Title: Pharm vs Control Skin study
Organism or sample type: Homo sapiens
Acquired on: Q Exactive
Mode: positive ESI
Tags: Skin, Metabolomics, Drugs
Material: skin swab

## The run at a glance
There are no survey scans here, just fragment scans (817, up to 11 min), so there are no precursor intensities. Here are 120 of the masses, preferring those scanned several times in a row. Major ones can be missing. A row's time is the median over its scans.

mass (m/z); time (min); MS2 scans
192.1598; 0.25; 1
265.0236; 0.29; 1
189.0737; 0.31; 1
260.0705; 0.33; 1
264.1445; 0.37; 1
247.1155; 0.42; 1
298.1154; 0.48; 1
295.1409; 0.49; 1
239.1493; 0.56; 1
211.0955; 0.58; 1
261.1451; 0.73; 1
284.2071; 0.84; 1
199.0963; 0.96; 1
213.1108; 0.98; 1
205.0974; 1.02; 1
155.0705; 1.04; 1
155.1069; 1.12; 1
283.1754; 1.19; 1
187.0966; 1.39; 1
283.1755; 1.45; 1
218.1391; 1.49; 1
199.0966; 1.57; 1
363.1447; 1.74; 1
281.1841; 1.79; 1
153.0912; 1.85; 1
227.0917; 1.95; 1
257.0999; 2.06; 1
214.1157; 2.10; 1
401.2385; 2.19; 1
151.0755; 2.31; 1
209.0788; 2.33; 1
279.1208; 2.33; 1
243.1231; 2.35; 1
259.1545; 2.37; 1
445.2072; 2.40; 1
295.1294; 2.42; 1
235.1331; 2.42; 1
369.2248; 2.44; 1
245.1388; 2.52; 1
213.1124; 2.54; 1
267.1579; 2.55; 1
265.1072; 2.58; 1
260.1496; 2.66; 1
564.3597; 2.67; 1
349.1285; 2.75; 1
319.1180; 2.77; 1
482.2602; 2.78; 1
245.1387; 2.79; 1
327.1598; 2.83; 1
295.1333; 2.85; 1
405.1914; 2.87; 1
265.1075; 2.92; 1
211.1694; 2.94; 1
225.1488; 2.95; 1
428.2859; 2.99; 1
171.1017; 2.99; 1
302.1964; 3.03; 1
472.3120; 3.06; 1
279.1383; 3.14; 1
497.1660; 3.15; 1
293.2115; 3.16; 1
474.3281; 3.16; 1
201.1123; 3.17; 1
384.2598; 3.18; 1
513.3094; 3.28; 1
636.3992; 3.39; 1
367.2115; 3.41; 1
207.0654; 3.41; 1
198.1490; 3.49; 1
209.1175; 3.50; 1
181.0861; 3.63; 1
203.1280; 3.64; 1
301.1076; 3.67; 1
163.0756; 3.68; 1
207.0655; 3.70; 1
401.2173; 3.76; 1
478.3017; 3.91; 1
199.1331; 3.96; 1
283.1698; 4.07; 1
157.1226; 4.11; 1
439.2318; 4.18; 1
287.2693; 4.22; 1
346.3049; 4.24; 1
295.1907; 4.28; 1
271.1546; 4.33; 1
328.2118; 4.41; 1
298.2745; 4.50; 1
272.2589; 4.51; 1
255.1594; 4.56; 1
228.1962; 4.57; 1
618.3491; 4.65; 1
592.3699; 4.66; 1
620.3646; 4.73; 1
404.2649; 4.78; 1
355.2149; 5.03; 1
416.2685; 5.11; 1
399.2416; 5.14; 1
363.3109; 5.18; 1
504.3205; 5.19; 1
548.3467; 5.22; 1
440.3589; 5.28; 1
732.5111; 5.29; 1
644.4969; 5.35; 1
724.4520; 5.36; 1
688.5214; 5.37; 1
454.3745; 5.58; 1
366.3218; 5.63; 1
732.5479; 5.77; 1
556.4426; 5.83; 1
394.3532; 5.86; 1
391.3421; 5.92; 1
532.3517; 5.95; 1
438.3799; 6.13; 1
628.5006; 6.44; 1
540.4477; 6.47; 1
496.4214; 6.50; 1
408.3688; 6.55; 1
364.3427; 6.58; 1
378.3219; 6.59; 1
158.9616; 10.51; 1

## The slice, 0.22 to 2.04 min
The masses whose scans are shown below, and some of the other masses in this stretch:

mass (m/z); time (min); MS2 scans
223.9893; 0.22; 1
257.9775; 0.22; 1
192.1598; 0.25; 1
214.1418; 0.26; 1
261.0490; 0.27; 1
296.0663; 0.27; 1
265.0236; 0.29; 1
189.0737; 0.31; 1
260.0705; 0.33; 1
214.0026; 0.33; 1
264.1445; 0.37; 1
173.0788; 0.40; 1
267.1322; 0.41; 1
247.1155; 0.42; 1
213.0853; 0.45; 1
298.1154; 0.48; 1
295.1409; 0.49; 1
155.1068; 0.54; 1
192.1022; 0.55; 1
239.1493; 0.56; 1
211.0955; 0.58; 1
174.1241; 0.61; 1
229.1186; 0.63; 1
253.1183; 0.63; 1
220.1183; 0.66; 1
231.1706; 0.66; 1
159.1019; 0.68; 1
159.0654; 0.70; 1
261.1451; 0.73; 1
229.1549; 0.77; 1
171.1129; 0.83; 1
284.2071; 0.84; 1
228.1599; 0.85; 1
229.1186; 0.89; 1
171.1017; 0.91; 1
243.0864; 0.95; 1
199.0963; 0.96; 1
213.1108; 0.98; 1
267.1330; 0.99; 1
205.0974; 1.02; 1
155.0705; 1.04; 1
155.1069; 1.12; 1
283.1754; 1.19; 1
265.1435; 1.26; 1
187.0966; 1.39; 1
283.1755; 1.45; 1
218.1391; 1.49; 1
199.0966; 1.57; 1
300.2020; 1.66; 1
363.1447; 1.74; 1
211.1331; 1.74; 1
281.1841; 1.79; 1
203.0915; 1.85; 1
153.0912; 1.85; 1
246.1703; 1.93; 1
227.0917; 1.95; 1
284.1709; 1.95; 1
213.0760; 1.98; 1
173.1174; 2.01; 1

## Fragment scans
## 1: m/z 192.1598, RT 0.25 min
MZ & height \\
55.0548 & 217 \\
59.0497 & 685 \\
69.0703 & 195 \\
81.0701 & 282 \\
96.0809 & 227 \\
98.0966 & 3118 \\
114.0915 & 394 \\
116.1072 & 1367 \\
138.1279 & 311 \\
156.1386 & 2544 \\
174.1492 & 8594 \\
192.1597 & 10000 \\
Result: Neutral formula C9H21NO3 ([M+H]+); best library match Triisopropanolamine, SMILES CC(O)CN(CC(C)O)CC(C)O.
Annotated peaks:
59.0497 C3H7O+
81.0701 C6H9+
96.0809 C6H10N+
98.0966 C6H12N+
114.0915 C6H12NO+
116.1072 C6H14NO+ loss of C3H8O2
138.1279 C9H16N+ loss of 3 H2O
156.1386 C9H18NO+ loss of 2 H2O
174.1492 C9H20NO2+ loss of H2O
192.1597 C9H22NO3+ precursor

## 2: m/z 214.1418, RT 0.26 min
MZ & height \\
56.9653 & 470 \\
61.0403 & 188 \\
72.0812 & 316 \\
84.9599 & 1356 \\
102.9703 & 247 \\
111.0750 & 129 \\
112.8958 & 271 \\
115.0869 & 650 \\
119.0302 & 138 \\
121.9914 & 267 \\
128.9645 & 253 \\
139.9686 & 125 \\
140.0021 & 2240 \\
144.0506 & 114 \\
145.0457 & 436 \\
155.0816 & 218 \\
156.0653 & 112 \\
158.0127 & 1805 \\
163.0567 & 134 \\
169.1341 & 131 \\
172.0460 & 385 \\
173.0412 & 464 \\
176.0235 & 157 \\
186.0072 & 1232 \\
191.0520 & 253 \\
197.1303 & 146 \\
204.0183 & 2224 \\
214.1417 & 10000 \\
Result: Appears at about the same time as scan 1, and the two masses fit one molecule, C9H21NO3, as [M+H]+ there and [M+Na]+ here. That would make the ion C9H21NNaO3+.

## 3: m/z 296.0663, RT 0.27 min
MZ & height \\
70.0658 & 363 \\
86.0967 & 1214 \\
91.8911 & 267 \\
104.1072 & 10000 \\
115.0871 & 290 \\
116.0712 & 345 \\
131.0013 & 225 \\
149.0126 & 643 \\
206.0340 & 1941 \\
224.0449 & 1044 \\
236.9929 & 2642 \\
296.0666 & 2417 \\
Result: [M+K]+ of C8H20NO6P, probably Glycero-3-phosphocholine, C[N+](C)(C)CCOP(=O)([O-])OCC(O)CO. (p = 0.83).
Possible structures for C8H20NO6P [M+K]+ (probability):
0.83 Glycero-3-phosphocholine, C[N+](C)(C)CCOP(=O)([O-])OCC(O)CO
0.17 other
Annotated peaks:
86.0967 C5H12N+
104.1072 C5H14NO+ choline
206.0340 C5H14KNO3P+ loss of C3H6O3
224.0449 C5H16KNO4P+ loss of C3H4O2
236.9929 C5H11KO6P+ (*CCOP(=O)([O-])OCC(O)CO)
296.0666 C8H20KNO6P+ precursor

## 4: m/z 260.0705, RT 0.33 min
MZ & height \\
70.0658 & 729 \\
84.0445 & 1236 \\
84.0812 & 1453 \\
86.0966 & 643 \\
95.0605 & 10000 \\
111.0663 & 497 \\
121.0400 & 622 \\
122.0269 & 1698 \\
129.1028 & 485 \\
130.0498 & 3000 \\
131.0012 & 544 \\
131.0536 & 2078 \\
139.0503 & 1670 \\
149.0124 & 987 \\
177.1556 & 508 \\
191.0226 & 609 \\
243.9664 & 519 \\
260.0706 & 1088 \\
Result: Best ion formula, uncertain: C9H14N3O4S+. (p = 0.61).
Possible structures for C9H13N3O4S [M+H]+ (probability):
0.49 NC(CSC(CC(=O)O)c1c[nH]cn1)C(=O)O
0.51 other
Annotated peaks:
70.0658 C4H8N+
84.0445 C4H6NO+
84.0812 C5H10N+
86.0966 C5H12N+
95.0605 C5H7N2+
121.0400 C6H5N2O+
122.0269 C3H8NO2S+
129.1028 C6H13N2O+
130.0498 C5H8NO3+
131.0536 C6H11OS+
139.0503 C6H7N2O2+
260.0706 C9H14N3O4S+ precursor

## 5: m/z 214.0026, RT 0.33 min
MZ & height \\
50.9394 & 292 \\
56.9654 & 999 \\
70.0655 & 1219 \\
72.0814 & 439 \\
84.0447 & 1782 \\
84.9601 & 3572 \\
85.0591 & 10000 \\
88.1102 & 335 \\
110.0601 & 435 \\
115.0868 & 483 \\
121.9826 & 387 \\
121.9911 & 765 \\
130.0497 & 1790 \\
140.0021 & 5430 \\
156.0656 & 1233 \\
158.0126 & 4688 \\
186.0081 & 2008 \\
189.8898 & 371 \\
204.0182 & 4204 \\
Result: Probably not a sample metabolite as such: calcium adduct ion, CaC6H8NO5+. (p = 0.56)

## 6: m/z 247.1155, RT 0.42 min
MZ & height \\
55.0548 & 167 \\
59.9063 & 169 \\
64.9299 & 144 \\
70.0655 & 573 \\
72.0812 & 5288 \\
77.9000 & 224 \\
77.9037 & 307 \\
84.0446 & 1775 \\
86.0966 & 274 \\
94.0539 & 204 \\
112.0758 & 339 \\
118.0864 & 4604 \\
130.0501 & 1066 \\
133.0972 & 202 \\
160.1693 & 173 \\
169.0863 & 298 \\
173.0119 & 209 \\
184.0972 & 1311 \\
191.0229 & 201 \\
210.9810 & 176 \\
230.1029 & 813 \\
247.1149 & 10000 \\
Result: Fragments with one fitting formula: 118.0864 C5H12NO2+, 112.0758 C6H10NO+, 86.0966 C5H12N+, 84.0446 C4H6NO+, 72.0812 C4H10N+, 70.0655 C4H8N+. Commonly read as 84.0446 (glutamate or glutamine fragment), though other structures fit. Formula: undetermined. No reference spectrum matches.

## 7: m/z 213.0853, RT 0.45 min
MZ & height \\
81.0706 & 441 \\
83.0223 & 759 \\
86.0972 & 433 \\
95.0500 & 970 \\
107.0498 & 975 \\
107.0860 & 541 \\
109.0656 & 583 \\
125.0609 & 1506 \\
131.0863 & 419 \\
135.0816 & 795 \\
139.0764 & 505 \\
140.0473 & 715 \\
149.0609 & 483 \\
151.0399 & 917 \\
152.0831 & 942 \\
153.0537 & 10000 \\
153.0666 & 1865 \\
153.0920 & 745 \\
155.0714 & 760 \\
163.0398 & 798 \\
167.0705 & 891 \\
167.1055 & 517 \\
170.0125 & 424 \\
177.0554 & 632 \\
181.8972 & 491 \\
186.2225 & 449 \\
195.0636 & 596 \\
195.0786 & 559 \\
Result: Fragments with one fitting formula: 167.0705 C9H11O3+. Formula: undetermined. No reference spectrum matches.

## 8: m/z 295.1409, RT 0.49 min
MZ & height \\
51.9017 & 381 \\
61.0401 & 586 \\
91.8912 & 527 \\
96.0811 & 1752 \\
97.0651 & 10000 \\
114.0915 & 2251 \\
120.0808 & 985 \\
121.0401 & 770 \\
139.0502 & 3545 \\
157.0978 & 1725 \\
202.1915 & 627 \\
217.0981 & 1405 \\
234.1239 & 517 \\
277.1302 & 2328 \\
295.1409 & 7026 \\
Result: Best ion formula, uncertain: C13H19N4O4+. (p = 0.73).
Annotated peaks:
96.0811 C6H10N+
97.0651 C6H9O+
114.0915 C6H12NO+
120.0808 C8H10N+
121.0401 C6H5N2O+
139.0502 C6H7N2O2+
157.0978 C7H13N2O2+
217.0981 C12H13N2O2+ loss of CH6N2O2
234.1239 C12H16N3O2+ loss of CH3NO2
277.1302 C13H17N4O3+ loss of H2O
295.1409 C13H19N4O4+ precursor

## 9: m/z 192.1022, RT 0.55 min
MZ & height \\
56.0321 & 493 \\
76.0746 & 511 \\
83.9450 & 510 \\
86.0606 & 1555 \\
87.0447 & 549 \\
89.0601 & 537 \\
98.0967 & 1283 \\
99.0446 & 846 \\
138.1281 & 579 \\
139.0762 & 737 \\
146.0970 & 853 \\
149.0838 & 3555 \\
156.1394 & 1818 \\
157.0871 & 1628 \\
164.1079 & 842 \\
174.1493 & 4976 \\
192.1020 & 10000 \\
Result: Ion formula C11H14NO2+; adduct and structure open.

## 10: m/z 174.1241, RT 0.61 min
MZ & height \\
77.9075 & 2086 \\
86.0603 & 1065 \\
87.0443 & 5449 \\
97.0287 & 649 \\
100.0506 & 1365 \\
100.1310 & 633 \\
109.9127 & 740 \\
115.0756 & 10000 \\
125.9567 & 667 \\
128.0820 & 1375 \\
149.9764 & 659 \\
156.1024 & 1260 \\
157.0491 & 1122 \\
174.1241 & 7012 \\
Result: Likely formula C7H15N3O2 ([M+H]+, ion C7H16N3O2+). (p = 0.94).
Possible structures for C7H15N3O2 [M+H]+ (probability):
0.17 ethyl 4-(diaminomethylideneamino)butanoate, CCOC(=O)CCCNC(=N)N (in silico)
0.83 other
Annotated peaks:
86.0603 C4H8NO+ loss of C3H8N2O
87.0443 C4H7O2+ loss of C3H9N3
100.0506 C3H6N3O+ loss of C4H10O
115.0756 C6H11O2+ loss of CH5N3
128.0820 C5H10N3O+ loss of C2H6O
174.1241 C7H16N3O2+ precursor

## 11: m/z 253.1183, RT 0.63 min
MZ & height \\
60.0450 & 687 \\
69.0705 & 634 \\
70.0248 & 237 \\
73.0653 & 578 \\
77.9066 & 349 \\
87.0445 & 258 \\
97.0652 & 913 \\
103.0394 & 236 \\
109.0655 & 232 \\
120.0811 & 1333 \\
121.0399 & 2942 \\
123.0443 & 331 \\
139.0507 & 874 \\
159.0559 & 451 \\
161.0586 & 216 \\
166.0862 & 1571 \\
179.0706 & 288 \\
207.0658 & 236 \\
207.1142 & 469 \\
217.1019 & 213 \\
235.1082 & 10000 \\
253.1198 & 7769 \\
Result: Likely formula C12H16N2O4 ([M+H]+, ion C12H17N2O4+). (p = 0.75).
Annotated peaks:
60.0450 C2H6NO+
69.0705 C5H9+
73.0653 C4H9O+
97.0652 C6H9O+
120.0811 C8H10N+
121.0399 C6H5N2O+
139.0507 C6H7N2O2+
159.0559 C9H7N2O+
166.0862 C9H12NO2+ loss of C3H5NO2
235.1082 C12H15N2O3+ loss of H2O
253.1198 C12H17N2O4+ precursor

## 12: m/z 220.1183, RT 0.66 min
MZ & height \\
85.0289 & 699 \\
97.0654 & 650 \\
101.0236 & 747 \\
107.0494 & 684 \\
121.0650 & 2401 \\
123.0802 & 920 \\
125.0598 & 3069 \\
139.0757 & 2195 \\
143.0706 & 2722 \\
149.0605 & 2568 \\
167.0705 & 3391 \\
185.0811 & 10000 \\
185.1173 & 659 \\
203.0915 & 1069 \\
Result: Likely formula C9H14O5 ([M+NH4]+, ion C9H18NO5+). (p = 0.98).
Possible structures for C9H14O5 [M+NH4]+ (probability):
0.04 3-hydroxy-4-(6-oxooxan-2-yl)butanoic acid, O=C(O)CC(O)CC1CCCC(=O)O1
0.04 4-oxononanedioic acid, O=C(O)CCCCC(=O)CCC(=O)O
0.03 O=C(O)CCC1CCC(CC(=O)O)O1 (in silico)
0.89 other
Annotated peaks:
85.0289 C4H5O2+
97.0654 C6H9O+
101.0236 C4H5O3+
107.0494 C7H7O+
121.0650 C8H9O+
123.0802 C8H11O+
125.0598 C7H9O2+
139.0757 C8H11O2+
143.0706 C7H11O3+ loss of C2H7NO2
149.0605 C9H9O2+
167.0705 C9H11O3+ loss of 2 H2O + NH3
185.0811 C9H13O4+ loss of H2O + NH3
203.0915 C9H15O5+ loss of NH3

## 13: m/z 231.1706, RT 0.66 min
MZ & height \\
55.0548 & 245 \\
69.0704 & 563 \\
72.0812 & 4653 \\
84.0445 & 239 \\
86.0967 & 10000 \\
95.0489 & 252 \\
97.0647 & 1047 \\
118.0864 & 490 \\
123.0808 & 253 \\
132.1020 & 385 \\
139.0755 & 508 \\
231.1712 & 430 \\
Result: [M+H]+ of C11H22N2O3; a weak lead is ValylIsoleucine, CCC(C)C(NC(=O)C(N)C(C)C)C(=O)O or something close to it. (p = 0.54). Likely class: Carboxylic acids and derivatives.
Annotated peaks:
69.0704 C5H9+
72.0812 C4H10N+
86.0967 C5H12N+
97.0647 C6H9O+
118.0864 C5H12NO2+
139.0755 C8H11O2+
231.1712 C11H23N2O3+ precursor

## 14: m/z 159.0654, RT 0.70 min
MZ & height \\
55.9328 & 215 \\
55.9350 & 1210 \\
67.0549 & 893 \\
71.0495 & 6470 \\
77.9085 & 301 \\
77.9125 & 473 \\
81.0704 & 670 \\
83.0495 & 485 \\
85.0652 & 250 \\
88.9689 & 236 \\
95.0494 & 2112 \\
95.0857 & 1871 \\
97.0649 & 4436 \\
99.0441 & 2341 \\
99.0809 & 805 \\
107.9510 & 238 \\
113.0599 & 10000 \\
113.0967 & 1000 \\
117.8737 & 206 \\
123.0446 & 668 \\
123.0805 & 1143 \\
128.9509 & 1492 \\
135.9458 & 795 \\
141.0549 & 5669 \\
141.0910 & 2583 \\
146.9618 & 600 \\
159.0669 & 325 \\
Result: Ion formula C7H11O4+; adduct and structure open. (p = 1.00).
Annotated peaks:
67.0549 C5H7+ loss of C2H4O4
71.0495 C4H7O+ loss of C3H4O3
81.0704 C6H9+ loss of CH2O4
83.0495 C5H7O+ loss of C2H4O3
95.0494 C6H7O+ loss of CH2O2 + H2O
97.0649 C6H9O+ loss of CH2O3
99.0441 C5H7O2+ loss of C2H4O2
113.0599 C6H9O2+ loss of CH2O2
123.0446 C7H7O2+ loss of 2 H2O
141.0549 C7H9O3+ loss of H2O
159.0669 C7H11O4+ precursor

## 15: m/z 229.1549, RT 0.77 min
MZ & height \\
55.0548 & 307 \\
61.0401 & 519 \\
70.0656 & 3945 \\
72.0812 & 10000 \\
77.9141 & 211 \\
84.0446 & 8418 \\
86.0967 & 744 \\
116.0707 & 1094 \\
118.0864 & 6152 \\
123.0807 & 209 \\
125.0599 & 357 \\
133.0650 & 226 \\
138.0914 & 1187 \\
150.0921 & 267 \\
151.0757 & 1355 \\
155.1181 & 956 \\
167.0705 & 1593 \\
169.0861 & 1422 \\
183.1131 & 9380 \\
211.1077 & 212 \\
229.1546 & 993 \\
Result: Likely formula C11H20N2O3 ([M+H]+, ion C11H21N2O3+). (p = 0.87).
Annotated peaks:
70.0656 C4H8N+
72.0812 C4H10N+
84.0446 C4H6NO+
86.0967 C5H12N+
116.0707 C5H10NO2+
118.0864 C5H12NO2+
138.0914 C8H12NO+ loss of C3H9NO2
151.0757 C9H11O2+
155.1181 C8H15N2O+ loss of C3H6O2
169.0861 C9H13O3+ loss of C2H8N2
183.1131 C9H15N2O2+ loss of C2H6O
229.1546 C11H21N2O3+ precursor

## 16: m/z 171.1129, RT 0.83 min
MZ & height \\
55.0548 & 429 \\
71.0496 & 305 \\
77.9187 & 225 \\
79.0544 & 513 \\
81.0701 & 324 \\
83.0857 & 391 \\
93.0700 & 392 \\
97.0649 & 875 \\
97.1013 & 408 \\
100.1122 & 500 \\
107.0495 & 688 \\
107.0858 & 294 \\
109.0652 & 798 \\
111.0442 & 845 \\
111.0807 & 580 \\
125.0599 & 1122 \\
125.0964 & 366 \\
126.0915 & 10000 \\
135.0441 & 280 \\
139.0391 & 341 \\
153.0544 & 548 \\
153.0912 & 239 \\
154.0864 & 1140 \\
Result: Ion formula C8H15N2O2+; adduct and structure open. (p = 1.00).
Annotated peaks:
55.0548 C4H7+
79.0544 C6H7+ loss of C2H8N2O2
97.0649 C6H9O+ loss of C2H6N2O
97.1013 C7H13+ loss of CH2N2O2
100.1122 C6H14N+ loss of C2HNO2
107.0495 C7H7O+
109.0652 C7H9O+ loss of CH6N2O
111.0442 C6H7O2+ loss of C2H8N2
111.0807 C7H11O+ loss of CH4N2O
125.0599 C7H9O2+ loss of CH6N2
126.0915 C7H12NO+ loss of CH3NO
154.0864 C8H12NO2+ loss of NH3

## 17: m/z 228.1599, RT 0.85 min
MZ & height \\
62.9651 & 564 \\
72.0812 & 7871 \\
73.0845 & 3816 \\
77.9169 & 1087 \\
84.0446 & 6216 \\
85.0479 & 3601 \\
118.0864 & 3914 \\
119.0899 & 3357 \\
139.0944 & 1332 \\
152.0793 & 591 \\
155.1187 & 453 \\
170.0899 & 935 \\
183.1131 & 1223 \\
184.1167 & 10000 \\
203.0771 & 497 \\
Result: Likely formula C12H21NO3 ([M+H]+, ion C12H22NO3+). Much of the strong signal is not assigned to this ion.

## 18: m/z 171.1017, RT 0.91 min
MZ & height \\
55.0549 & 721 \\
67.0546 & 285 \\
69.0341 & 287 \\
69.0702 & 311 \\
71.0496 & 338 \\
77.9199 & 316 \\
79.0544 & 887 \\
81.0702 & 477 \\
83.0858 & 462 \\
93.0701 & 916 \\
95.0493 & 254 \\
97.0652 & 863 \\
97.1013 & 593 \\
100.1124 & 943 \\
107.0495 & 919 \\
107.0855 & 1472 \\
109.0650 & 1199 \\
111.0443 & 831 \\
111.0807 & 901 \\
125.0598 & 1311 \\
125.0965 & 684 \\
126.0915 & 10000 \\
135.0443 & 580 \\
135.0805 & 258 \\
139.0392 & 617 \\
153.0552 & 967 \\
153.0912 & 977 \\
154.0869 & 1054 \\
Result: Likely formula C9H14O3 ([M+H]+, ion C9H15O3+). Much of the strong signal is not assigned to this ion.

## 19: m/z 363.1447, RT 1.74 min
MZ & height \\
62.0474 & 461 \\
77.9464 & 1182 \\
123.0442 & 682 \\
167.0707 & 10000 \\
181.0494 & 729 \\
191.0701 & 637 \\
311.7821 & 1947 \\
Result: Likely formula C19H22O7 ([M+H]+, ion C19H23O7+). (p = 0.93).
Annotated peaks:
123.0442 C7H7O2+
167.0707 C9H11O3+
181.0494 C9H9O4+
191.0701 C11H11O3+

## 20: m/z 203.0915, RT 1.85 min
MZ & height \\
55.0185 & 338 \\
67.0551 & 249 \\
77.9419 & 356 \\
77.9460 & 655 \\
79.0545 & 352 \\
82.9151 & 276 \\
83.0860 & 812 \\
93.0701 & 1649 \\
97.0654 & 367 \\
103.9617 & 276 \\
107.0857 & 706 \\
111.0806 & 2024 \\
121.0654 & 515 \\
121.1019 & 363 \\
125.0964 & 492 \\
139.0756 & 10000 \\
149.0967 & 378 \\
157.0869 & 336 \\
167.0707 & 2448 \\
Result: Likely formula C9H14O5 ([M+H]+, ion C9H15O5+). (p = 0.89).
Annotated peaks:
83.0860 C6H11+
93.0701 C7H9+
107.0857 C8H11+ loss of CH4O5
111.0806 C7H11O+ loss of C2H4O4
121.0654 C8H9O+
125.0964 C8H13O+ loss of CH2O4
139.0756 C8H11O2+ loss of CH2O2 + H2O
167.0707 C9H11O3+ loss of 2 H2O

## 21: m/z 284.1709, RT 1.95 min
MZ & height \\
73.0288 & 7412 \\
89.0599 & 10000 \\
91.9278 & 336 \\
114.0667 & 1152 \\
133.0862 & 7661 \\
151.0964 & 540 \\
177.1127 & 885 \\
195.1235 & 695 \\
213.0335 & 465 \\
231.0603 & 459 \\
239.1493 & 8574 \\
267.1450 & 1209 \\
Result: Likely formula C11H22O7 ([M+NH4]+, ion C11H26NO7+). (p = 0.93). Likely class: Carboxylic acids and derivatives.
Possible structures for C11H22O7 [M+NH4]+ (probability):
0.21 O=COCCOCCOCCOCCOCCO (in silico)
0.79 other
Annotated peaks:
73.0288 C3H5O2+
89.0599 C4H9O2+
133.0862 C6H13O3+
151.0964 C6H15O4+
177.1127 C8H17O4+
195.1235 C8H19O5+ loss of C3H7NO2
239.1493 C10H23O6+ loss of CH3NO
267.1450 C11H23O7+ loss of NH3

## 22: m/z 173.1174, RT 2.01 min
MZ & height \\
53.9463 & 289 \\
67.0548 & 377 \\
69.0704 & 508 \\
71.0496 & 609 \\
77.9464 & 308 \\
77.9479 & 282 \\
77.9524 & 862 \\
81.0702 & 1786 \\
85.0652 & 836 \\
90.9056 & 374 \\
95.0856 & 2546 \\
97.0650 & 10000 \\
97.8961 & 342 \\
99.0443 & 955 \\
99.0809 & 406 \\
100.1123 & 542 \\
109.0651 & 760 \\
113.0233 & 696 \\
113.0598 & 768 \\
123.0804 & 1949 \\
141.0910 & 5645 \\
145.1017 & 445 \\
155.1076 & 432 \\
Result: Ion formula C9H17O3+; adduct and structure open. (p = 1.00).
Annotated peaks:
69.0704 C5H9+
71.0496 C4H7O+
81.0702 C6H9+ loss of C3H8O3
85.0652 C5H9O+ loss of C4H8O2
95.0856 C7H11+ loss of C2H6O3
97.0650 C6H9O+ loss of C3H8O2
99.0443 C5H7O2+ loss of C4H10O
99.0809 C6H11O+ loss of C3H6O2
109.0651 C7H9O+
113.0598 C6H9O2+ loss of C3H8O
123.0804 C8H11O+
141.0910 C8H13O2+ loss of CH4O
155.1076 C9H15O2+ loss of H2O

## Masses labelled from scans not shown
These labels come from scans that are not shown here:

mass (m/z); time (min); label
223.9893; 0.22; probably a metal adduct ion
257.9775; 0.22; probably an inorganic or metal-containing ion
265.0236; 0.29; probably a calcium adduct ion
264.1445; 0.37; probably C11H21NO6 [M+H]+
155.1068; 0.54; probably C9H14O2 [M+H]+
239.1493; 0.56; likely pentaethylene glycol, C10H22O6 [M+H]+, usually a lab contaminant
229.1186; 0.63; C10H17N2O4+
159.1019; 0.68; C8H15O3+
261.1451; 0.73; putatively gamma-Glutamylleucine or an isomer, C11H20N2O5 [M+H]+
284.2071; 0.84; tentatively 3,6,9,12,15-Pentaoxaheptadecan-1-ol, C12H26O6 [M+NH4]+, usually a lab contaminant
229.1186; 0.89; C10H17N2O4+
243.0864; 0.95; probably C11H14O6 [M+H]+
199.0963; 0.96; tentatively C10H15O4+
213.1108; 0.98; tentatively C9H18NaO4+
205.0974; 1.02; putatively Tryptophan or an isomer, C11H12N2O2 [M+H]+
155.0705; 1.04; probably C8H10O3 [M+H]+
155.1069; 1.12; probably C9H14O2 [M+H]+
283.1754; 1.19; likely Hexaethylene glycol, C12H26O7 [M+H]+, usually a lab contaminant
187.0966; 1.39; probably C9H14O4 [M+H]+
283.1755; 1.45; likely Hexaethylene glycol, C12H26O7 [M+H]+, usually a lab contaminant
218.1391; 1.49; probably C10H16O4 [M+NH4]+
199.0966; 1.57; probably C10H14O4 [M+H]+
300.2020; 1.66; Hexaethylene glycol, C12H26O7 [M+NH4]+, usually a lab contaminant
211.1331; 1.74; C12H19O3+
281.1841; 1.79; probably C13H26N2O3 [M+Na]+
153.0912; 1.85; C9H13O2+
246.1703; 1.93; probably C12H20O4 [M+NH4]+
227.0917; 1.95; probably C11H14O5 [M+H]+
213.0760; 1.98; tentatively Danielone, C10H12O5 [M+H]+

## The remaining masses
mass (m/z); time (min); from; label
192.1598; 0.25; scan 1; putatively Triisopropanolamine, C9H21NO3 [M+H]+, usually a lab contaminant
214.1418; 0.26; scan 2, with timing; probably [M+Na]+ of the molecule that gives 192.1598 (putatively Triisopropanolamine), usually a lab contaminant
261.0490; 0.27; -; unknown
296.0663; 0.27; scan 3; likely Glycero-3-phosphocholine, C8H20NO6P [M+K]+
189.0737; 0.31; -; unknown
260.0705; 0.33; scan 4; tentatively C9H14N3O4S+
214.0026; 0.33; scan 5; probably a calcium adduct ion
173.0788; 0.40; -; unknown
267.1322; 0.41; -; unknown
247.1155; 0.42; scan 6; unknown
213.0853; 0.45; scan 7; unknown
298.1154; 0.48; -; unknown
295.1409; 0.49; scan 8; tentatively C13H19N4O4+
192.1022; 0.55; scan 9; probably C11H14NO2+
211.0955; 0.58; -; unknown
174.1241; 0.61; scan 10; probably C7H15N3O2 [M+H]+
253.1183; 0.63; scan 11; probably C12H16N2O4 [M+H]+
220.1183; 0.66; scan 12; probably C9H14O5 [M+NH4]+
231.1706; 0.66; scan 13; tentatively ValylIsoleucine or an isomer, C11H22N2O3 [M+H]+
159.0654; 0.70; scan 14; C7H11O4+
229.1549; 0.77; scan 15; probably C11H20N2O3 [M+H]+
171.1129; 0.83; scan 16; C8H15N2O2+
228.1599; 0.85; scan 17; probably C12H21NO3 [M+H]+ (the spectrum may be mixed)
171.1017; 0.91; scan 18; probably C9H14O3 [M+H]+ (the spectrum may be mixed)
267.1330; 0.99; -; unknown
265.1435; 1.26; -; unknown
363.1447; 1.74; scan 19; probably C19H22O7 [M+H]+
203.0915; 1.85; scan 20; probably C9H14O5 [M+H]+
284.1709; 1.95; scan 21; probably C11H22O7 [M+NH4]+
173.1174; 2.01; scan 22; C9H17O3+

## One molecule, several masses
- At 0.25 min, 2 masses probably come from one molecule, putatively Triisopropanolamine (C9H21NO3), usually a lab contaminant: 192.1598 [M+H]+ and 214.1418 [M+Na]+.